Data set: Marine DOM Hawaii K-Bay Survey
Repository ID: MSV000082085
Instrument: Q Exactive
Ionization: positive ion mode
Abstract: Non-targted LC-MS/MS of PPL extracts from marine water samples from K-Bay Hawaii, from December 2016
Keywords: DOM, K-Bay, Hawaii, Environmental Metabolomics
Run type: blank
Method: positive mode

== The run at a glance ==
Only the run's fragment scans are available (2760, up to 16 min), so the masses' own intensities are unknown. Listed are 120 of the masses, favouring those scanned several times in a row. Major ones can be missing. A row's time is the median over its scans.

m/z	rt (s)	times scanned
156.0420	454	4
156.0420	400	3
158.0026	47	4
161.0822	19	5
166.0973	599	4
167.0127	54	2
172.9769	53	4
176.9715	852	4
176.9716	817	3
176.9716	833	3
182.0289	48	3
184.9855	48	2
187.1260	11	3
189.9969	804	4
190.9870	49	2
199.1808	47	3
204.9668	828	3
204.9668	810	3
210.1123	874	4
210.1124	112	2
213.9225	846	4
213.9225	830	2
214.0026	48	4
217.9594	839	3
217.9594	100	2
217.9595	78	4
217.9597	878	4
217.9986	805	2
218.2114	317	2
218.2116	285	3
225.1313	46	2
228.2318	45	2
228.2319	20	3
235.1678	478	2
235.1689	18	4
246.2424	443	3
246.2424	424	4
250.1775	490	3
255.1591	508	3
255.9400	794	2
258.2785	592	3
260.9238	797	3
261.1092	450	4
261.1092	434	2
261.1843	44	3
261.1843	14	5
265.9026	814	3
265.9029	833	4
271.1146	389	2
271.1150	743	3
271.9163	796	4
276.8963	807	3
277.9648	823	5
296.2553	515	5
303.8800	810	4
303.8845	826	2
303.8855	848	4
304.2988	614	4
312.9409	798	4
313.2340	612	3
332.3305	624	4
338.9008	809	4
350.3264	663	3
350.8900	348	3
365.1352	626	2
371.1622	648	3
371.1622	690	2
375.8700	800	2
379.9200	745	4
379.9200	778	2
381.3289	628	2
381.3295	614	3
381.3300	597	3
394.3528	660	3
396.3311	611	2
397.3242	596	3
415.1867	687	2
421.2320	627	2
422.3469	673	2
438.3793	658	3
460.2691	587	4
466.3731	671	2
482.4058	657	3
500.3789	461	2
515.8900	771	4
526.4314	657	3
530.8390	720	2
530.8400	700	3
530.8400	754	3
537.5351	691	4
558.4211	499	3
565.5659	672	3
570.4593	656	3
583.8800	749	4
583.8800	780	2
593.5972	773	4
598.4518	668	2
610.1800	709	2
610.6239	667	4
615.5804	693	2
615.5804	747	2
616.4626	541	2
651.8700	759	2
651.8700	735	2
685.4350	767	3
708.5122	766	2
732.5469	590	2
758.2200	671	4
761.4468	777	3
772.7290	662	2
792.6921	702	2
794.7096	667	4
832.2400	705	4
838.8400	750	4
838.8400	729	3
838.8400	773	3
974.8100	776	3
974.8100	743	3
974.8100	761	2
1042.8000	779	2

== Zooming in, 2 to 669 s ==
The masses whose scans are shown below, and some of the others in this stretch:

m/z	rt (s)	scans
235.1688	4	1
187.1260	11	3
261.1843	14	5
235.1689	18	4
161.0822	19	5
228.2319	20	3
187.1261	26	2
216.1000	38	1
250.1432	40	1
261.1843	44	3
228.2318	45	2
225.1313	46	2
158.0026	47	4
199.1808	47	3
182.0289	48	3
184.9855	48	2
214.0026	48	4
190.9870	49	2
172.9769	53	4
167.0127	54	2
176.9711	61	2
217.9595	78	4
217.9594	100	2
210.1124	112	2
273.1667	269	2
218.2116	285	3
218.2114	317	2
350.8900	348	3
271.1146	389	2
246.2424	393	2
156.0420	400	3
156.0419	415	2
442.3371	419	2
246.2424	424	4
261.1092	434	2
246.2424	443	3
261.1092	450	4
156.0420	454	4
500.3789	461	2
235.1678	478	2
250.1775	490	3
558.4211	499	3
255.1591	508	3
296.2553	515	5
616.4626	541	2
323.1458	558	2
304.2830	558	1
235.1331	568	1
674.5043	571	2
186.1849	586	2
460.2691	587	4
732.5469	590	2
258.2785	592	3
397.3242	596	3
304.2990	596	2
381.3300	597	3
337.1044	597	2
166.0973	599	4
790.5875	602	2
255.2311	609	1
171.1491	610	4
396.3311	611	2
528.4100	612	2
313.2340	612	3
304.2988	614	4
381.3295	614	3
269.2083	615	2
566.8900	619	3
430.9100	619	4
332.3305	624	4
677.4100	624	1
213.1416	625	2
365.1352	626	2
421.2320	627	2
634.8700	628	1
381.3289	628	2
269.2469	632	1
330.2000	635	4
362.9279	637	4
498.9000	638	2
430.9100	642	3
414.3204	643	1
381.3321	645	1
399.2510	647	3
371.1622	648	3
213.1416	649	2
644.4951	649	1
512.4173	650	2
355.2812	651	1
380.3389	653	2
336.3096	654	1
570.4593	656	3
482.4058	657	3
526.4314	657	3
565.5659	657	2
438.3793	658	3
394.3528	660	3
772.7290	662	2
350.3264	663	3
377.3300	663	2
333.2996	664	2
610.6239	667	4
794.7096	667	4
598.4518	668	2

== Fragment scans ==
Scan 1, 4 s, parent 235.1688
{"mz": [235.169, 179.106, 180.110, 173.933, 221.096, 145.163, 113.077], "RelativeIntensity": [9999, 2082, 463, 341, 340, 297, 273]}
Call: Composition C15H23O2+; not identified further. Confidence 0.91.
Fragment ions: 235.169: precursor | 179.106: C11H15O2+ (loss of C4H8)

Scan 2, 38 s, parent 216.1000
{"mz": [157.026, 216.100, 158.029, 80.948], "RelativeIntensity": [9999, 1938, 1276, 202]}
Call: Composition C11H15NNaO2+; not identified further. Another ion of the same compound would help confirm this. Confidence 0.97.
Fragment ions: 216.100: precursor | 157.026: C8H6NaO2+ (loss of C3H9N)

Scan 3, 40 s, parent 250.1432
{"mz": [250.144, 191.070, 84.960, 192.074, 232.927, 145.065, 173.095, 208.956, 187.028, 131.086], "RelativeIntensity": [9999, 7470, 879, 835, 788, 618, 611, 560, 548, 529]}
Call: Composition C14H20NO3+; not identified further. Confidence 1.00.
Fragment ions: 250.144: precursor | 191.070: C11H11O3+ (loss of C3H9N) | 173.095: C12H13O+ (loss of C2H7NO2) | 145.065: C10H9O+ | 131.086: C10H11+

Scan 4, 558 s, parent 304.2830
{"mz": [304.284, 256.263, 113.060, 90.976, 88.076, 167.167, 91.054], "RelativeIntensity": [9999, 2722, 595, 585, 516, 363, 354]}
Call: Composition C17H38NO3+; not identified further. Confidence 0.95.
Fragment ions: 304.284: precursor | 256.263: C16H34NO+ (loss of CH4O2) | 113.060: C6H9O2+ | 91.054: C7H7+ | 88.076: C4H10NO+
Chance of each structure for C17H37NO3 [M+H]+: N,N-bis(2-hydroxyethyl)tridecan-1-amine oxide, CCCCCCCCCCCCC[N+]([O-])(CCO)CCO: 0.14 | something else: 0.86

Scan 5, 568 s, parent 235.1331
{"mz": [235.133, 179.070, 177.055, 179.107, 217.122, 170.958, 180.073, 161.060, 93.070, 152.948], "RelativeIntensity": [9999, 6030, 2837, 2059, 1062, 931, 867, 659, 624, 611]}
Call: Composition C14H19O3+; not identified further. Confidence 1.00.
Fragment ions: 235.133: precursor | 217.122: C14H17O2+ (loss of H2O) | 179.107: C11H15O2+ (loss of C3H4O) | 179.070: C10H11O3+ (loss of C4H8) | 177.055: C10H9O3+ (loss of C4H10) | 161.060: C10H9O2+ (loss of C4H10O) | 93.070: C7H9+

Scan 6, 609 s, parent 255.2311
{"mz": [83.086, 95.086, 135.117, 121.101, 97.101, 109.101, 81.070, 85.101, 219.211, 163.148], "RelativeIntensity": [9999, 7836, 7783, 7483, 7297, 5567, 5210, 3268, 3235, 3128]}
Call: Composition C16H31O2+; not identified further. Confidence 1.00.
Fragment ions: 219.211: C16H27+ (loss of 2 H2O) | 135.117: C10H15+ | 121.101: C9H13+ | 109.101: C8H13+ | 97.101: C7H13+ | 95.086: C7H11+ | 85.101: C6H13+ | 83.086: C6H11+ | 81.070: C6H9+

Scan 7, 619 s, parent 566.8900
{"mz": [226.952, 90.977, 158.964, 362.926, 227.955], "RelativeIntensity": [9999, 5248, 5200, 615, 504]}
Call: Likely salt cluster ion. Confidence 0.80.

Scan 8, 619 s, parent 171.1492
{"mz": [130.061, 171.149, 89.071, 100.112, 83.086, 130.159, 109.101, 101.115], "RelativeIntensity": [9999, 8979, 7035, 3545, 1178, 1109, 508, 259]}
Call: Ion C9H19N2O+, likely [M+H]+ of C9H18N2O; structure open. Confidence 0.82.
Fragment ions: 171.149: precursor | 109.101: C8H13+ (loss of CH6N2O) | 100.112: C6H14N+ (loss of C3H5NO) | 89.071: C3H9N2O+ (loss of C6H10) | 83.086: C6H11+ (loss of C3H8N2O)
Chance of each structure for C9H18N2O [M+H]+: 2-amino-N-cyclohexylpropanamide, CC(N)C(=O)NC1CCCCC1: 0.25 | 1-Cyclohexyl-3-ethylurea, CCNC(=O)NC1CCCCC1: 0.12 | something else: 0.63

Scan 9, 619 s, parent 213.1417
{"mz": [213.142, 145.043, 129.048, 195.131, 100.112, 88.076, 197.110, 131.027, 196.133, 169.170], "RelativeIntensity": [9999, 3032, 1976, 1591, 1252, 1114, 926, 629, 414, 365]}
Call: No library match. No confident formula. Mass differences fit H2O to 195.131.

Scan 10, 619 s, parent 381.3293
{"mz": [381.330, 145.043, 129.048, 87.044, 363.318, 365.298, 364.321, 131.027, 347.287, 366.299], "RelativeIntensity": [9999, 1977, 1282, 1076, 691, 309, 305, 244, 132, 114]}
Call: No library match. No confident formula. Mass differences fit H2O to 363.318.

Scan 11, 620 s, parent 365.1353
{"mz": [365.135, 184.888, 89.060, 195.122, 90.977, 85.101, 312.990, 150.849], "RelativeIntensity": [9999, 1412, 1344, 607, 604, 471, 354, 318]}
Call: Ion formula probably C20H22NaO5+. Another ion of the same compound would help confirm this.

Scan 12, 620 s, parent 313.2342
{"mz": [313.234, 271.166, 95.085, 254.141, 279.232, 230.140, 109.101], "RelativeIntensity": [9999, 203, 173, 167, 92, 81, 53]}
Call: Composition C16H34NaO4+; not identified further. Another ion of the same compound would help confirm this.

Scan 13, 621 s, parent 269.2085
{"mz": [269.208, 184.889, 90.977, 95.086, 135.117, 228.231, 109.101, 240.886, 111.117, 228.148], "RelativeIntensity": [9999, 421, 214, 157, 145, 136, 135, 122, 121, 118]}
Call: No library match. No confident formula.

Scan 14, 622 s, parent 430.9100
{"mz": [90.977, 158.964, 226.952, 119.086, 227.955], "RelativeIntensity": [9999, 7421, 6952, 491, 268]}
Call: Likely salt cluster ion. Confidence 0.80.

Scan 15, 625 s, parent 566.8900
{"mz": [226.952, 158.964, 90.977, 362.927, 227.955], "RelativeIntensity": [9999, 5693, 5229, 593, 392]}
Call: Likely salt cluster ion. Confidence 0.80.

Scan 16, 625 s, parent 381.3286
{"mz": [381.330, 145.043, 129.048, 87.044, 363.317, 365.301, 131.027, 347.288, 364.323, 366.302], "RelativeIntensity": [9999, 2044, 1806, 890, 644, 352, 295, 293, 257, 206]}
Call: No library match. No confident formula. Mass differences fit H2O to 363.317.

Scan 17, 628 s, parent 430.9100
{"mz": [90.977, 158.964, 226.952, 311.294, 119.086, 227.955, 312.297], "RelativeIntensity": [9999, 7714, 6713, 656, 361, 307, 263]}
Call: Likely salt cluster ion. Confidence 0.80.

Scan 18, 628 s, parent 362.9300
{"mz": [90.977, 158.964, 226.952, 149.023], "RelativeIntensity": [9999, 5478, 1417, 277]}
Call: Likely salt cluster ion. Confidence 0.97.

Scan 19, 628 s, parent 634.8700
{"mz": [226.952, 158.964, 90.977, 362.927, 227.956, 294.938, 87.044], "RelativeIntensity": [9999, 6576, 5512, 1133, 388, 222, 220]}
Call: Likely inorganic or metal-containing ion. Confidence 0.80.

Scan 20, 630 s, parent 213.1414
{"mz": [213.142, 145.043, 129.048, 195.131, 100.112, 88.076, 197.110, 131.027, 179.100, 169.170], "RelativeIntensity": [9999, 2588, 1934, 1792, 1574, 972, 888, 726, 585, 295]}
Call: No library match. No confident formula. Mass differences fit H2O to 195.131.

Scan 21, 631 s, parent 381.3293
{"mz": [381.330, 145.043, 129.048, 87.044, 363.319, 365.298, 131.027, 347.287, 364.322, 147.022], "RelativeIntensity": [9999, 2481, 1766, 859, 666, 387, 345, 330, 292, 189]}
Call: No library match. No confident formula. Mass differences fit H2O to 363.319.

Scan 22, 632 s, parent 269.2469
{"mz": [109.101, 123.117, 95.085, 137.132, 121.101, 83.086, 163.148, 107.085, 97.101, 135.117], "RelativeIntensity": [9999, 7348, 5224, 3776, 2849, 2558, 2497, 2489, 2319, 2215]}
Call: Ion C17H33O2+, likely [M+H]+ of C17H32O2; structure open. Confidence 0.82.
Fragment ions: 137.132: C10H17+ | 135.117: C10H15+ | 123.117: C9H15+ | 121.101: C9H13+ | 109.101: C8H13+ | 107.085: C8H11+ | 97.101: C7H13+ | 95.085: C7H11+ | 83.086: C6H11+

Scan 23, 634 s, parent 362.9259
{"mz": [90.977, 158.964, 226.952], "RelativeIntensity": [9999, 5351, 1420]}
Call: Likely salt cluster ion. Confidence 0.94.

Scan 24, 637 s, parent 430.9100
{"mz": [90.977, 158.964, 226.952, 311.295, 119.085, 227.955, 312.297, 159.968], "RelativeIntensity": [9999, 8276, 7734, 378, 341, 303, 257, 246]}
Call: Likely salt cluster ion. Confidence 0.80.

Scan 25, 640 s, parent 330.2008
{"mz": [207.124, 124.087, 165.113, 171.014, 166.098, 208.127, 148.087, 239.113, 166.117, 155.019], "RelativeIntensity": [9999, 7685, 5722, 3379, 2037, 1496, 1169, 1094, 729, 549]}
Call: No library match. No confident formula.

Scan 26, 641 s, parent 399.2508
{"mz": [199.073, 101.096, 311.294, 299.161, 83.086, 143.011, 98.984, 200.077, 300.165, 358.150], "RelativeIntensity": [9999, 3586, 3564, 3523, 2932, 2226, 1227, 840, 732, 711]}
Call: [M+H]+ of C18H39O7P, probably Tri(butoxyethyl)phosphate, CCCCOCCOP(=O)(OCCOCCCC)OCCOCCCC. Confidence 0.87.
Fragment ions: 299.161: C12H28O6P+ (*OP(=O)(OCCOCCCC)OCCOCCCC) | 199.073: C6H16O5P+ | 143.011: C2H8O5P+ | 101.096: C6H13O+ (*CCOCCCC) | 98.984: H4O4P+ | 83.086: C6H11+
Chance of each structure for C18H39O7P [M+H]+: Tri(butoxyethyl)phosphate, CCCCOCCOP(=O)(OCCOCCCC)OCCOCCCC: 0.87 | something else: 0.13

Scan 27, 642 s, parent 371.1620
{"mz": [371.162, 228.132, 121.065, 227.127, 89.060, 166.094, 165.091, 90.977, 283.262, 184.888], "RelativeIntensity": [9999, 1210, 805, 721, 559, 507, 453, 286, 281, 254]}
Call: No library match. No confident formula.

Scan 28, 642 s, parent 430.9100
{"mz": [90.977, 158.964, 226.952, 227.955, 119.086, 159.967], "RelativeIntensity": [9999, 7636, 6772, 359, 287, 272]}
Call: Likely salt cluster ion. Confidence 0.80.

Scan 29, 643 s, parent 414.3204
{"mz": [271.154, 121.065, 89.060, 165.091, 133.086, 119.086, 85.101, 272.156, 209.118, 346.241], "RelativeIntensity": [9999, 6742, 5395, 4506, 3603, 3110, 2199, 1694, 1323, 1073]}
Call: Ion C23H44NO5+, likely [M+NH4]+ of C23H40O5; structure open. Confidence 0.95.
Fragment ions: 271.154: C14H23O5+ | 209.118: C12H17O3+ | 165.091: C10H13O2+ | 121.065: C8H9O+ | 119.086: C9H11+ | 85.101: C6H13+
Chance of each structure for C23H40O5 [M+NH4]+: nonoxynol 4, CCCCCCCCCc1ccc(OCCOCCOCCOCCO)cc1: 0.08 | CCCCCCC(C)(C)c1ccc(OCCOCCOCCOCCO)cc1: 0.05 | something else: 0.87

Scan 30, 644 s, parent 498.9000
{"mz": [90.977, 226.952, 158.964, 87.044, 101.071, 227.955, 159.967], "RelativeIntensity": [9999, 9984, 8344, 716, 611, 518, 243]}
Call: Likely salt cluster ion. Confidence 0.96.

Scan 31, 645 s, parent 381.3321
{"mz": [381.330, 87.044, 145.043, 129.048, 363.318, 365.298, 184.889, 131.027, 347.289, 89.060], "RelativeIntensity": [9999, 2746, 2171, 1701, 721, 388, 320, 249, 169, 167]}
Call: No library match. No confident formula.

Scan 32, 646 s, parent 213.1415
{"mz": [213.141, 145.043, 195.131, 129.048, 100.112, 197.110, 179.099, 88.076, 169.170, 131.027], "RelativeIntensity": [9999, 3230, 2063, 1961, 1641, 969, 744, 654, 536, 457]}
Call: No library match. No confident formula. Mass differences fit H2O to 195.131.

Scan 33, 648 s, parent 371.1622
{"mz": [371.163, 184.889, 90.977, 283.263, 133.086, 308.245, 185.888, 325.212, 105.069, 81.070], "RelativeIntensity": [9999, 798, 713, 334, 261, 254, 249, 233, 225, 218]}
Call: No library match. No confident formula.

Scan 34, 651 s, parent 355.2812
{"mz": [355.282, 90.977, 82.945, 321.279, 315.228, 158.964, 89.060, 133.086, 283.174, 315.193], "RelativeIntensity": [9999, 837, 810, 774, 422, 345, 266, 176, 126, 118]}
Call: Ion formula probably C21H39O4+. A better scan would help confirm this.

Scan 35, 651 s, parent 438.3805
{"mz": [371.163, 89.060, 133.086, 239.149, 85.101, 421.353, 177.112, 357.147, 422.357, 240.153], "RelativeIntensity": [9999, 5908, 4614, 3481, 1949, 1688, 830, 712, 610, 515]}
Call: Ion C23H52NO6+, likely [M+NH4]+ of C23H48O6; structure open. Confidence 0.94. Likely class: Organooxygen compounds.
Fragment ions: 421.353: C23H49O6+ (loss of NH3) | 239.149: C10H23O6+ | 85.101: C6H13+

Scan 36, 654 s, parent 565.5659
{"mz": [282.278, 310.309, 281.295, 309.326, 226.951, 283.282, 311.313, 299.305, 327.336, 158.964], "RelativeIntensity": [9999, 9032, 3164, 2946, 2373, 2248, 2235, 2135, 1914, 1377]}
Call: [M+H]+ of C36H72N2O2; probably N-[2-(hexadecanoylamino)ethyl]octadecanamide, CCCCCCCCCCCCCCCCCC(=O)NCCNC(=O)CCCCCCCCCCCCCCC or a near isomer. Confidence 0.73.
Fragment ions: 327.336: C20H43N2O+ | 310.309: C20H40NO+ | 309.326: C20H41N2+ | 299.305: C18H39N2O+ | 282.278: C18H36NO+ | 281.295: C18H37N2+

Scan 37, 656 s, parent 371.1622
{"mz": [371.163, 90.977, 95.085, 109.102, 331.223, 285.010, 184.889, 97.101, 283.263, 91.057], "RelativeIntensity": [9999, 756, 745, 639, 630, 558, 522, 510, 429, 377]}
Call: Likely metal adduct ion. A better scan would help confirm this. Confidence 0.84.

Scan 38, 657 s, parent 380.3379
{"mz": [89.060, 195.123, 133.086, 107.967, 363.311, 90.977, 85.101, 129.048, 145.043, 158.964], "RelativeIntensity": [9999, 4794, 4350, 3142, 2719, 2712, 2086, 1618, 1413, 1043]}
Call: [M+NH4]+ of C20H42O5; probably 3,6,9,12-Tetraoxatetracosan-1-ol, CCCCCCCCCCCCOCCOCCOCCOCCO or a near isomer. Confidence 0.81.
Fragment ions: 363.311: C20H43O5+ (loss of NH3) | 195.123: C8H19O5+ | 85.101: C6H13+

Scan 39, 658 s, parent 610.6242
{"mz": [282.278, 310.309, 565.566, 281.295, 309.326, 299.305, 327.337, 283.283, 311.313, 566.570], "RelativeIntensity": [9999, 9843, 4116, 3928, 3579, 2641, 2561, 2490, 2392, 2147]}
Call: Ion formula probably C38H80N3O2+. Another ion of the same compound would help confirm this. Confidence 0.86.
Fragment ions: 565.566: C36H73N2O2+ (loss of C2H7N) | 327.337: C20H43N2O+ | 310.309: C20H40NO+ | 309.326: C20H41N2+ | 299.305: C18H39N2O+ | 282.278: C18H36NO+ | 281.295: C18H37N2+

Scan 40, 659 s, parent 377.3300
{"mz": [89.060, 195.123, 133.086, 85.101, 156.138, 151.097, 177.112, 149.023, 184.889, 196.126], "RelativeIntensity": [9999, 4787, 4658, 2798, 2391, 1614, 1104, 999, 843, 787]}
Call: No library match. No confident formula.

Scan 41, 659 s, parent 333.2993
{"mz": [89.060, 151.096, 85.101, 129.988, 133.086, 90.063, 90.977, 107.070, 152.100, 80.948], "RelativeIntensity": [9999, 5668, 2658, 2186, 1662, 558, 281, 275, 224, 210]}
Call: Tentatively 2-[2-(2-tridecoxyethoxy)ethoxy]ethanol, CCCCCCCCCCCCCOCCOCCOCCO or a related isomer (C19H40O4, [M+H]+). Confidence 0.61. Likely class: Organooxygen compounds.
Fragment ions: 151.096: C6H15O4+ | 85.101: C6H13+

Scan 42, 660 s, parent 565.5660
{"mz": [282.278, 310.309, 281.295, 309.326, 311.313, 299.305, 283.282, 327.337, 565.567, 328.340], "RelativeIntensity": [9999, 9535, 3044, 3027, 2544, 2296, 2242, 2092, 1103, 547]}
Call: [M+H]+ of C36H72N2O2; probably N-[2-(hexadecanoylamino)ethyl]octadecanamide, CCCCCCCCCCCCCCCCCC(=O)NCCNC(=O)CCCCCCCCCCCCCCC or a near isomer. Confidence 0.73.
Fragment ions: 565.567: precursor | 327.337: C20H43N2O+ | 310.309: C20H40NO+ | 309.326: C20H41N2+ | 299.305: C18H39N2O+ | 282.278: C18H36NO+ | 281.295: C18H37N2+

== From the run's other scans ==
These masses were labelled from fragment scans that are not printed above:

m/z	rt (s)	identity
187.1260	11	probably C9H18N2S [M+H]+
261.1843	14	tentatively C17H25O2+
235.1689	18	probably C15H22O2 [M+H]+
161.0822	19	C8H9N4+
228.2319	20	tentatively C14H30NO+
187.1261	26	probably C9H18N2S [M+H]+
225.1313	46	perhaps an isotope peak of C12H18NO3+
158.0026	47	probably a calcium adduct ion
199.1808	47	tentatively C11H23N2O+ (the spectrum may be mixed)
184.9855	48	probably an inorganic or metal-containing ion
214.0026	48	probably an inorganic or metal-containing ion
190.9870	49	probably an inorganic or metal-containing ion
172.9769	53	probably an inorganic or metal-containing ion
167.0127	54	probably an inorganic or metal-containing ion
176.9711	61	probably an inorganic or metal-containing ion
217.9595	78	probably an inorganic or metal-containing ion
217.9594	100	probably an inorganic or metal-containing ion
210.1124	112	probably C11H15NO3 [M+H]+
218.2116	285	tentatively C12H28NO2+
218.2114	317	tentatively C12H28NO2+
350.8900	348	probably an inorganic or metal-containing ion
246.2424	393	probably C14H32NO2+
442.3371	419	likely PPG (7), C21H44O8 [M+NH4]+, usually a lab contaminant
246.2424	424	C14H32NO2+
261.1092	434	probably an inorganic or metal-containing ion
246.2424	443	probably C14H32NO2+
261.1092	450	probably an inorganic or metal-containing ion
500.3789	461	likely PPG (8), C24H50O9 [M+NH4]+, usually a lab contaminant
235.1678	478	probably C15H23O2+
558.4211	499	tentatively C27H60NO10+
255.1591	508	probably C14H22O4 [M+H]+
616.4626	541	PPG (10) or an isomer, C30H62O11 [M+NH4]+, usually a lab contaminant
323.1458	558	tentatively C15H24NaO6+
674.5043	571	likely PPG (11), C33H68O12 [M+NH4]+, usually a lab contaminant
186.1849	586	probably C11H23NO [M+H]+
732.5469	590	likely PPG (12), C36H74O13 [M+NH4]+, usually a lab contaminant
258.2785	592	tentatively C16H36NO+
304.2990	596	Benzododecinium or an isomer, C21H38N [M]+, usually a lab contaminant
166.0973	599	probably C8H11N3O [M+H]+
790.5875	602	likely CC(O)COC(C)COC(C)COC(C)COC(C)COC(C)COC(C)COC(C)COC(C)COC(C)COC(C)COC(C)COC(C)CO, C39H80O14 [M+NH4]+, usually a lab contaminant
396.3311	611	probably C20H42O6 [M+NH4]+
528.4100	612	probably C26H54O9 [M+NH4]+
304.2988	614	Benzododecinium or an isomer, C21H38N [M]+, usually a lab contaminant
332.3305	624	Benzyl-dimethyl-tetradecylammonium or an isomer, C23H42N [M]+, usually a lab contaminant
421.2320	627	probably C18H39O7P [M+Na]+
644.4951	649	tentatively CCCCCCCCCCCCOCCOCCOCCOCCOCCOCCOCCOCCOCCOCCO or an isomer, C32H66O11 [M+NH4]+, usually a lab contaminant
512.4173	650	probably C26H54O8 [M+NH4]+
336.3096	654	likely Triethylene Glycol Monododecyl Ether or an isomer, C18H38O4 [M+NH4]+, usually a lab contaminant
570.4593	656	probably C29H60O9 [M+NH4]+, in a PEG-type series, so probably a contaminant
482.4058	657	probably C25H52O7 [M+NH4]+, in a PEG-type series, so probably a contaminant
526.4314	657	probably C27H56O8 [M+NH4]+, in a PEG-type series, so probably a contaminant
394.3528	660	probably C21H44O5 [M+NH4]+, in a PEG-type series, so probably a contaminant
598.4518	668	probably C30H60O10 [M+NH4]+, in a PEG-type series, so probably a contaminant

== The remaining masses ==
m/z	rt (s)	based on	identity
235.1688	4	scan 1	C15H23O2+
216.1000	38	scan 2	probably C11H15NNaO2+
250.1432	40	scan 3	C14H20NO3+
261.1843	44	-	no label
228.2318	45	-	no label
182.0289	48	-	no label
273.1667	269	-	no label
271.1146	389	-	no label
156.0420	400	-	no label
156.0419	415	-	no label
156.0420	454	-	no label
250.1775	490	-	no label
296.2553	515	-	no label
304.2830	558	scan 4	C17H38NO3+
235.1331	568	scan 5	C14H19O3+
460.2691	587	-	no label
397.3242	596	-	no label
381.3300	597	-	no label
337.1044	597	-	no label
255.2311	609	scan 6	C16H31O2+
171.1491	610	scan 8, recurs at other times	probably C9H18N2O [M+H]+ (perhaps background, or a peak's tail)
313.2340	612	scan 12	probably C16H34NaO4+
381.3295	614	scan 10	no label
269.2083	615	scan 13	no label
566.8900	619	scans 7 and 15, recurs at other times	probably a salt cluster ion (perhaps background, or a peak's tail)
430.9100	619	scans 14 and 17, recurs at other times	probably a salt cluster ion (perhaps background, or a peak's tail)
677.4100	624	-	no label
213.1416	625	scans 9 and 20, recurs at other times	no label (perhaps background, or a peak's tail)
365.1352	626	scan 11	tentatively C20H22NaO5+
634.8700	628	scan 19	probably an inorganic or metal-containing ion
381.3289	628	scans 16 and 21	no label
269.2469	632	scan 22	probably C17H32O2 [M+H]+
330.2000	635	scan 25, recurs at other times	no label (perhaps background, or a peak's tail)
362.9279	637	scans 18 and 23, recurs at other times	probably a salt cluster ion (perhaps background, or a peak's tail)
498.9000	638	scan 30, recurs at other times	probably a salt cluster ion (perhaps background, or a peak's tail)
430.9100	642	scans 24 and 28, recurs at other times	probably a salt cluster ion (perhaps background, or a peak's tail)
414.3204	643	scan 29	probably C23H40O5 [M+NH4]+, in a PEG-type series, so probably a contaminant
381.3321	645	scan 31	no label
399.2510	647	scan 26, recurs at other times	likely Tri(butoxyethyl)phosphate, C18H39O7P [M+H]+, usually a lab contaminant (perhaps background, or a peak's tail)
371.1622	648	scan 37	probably a metal adduct ion
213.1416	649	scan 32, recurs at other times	no label (perhaps background, or a peak's tail)
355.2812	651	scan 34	tentatively C21H39O4+
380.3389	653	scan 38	likely 3,6,9,12-Tetraoxatetracosan-1-ol or an isomer, C20H42O5 [M+NH4]+, usually a lab contaminant
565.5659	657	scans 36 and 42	likely N-[2-(hexadecanoylamino)ethyl]octadecanamide or an isomer, C36H72N2O2 [M+H]+, usually a lab contaminant
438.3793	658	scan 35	probably C23H48O6 [M+NH4]+, in a PEG-type series, so probably a contaminant
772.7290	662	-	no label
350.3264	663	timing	probably [M+NH4]+ of the molecule that gives 333.2996 (tentatively 2-[2-(2-tridecoxyethoxy)ethoxy]ethanol or an isomer), usually a lab contaminant
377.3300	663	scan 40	no label
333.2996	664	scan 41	tentatively 2-[2-(2-tridecoxyethoxy)ethoxy]ethanol or an isomer, C19H40O4 [M+H]+, usually a lab contaminant
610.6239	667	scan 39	tentatively C38H80N3O2+
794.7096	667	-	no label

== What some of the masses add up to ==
- At 664 s, 2 masses probably come from one molecule, tentatively 2-[2-(2-tridecoxyethoxy)ethoxy]ethanol or an isomer (C19H40O4), usually a lab contaminant: 333.2996 [M+H]+ and 350.3264 [M+NH4]+.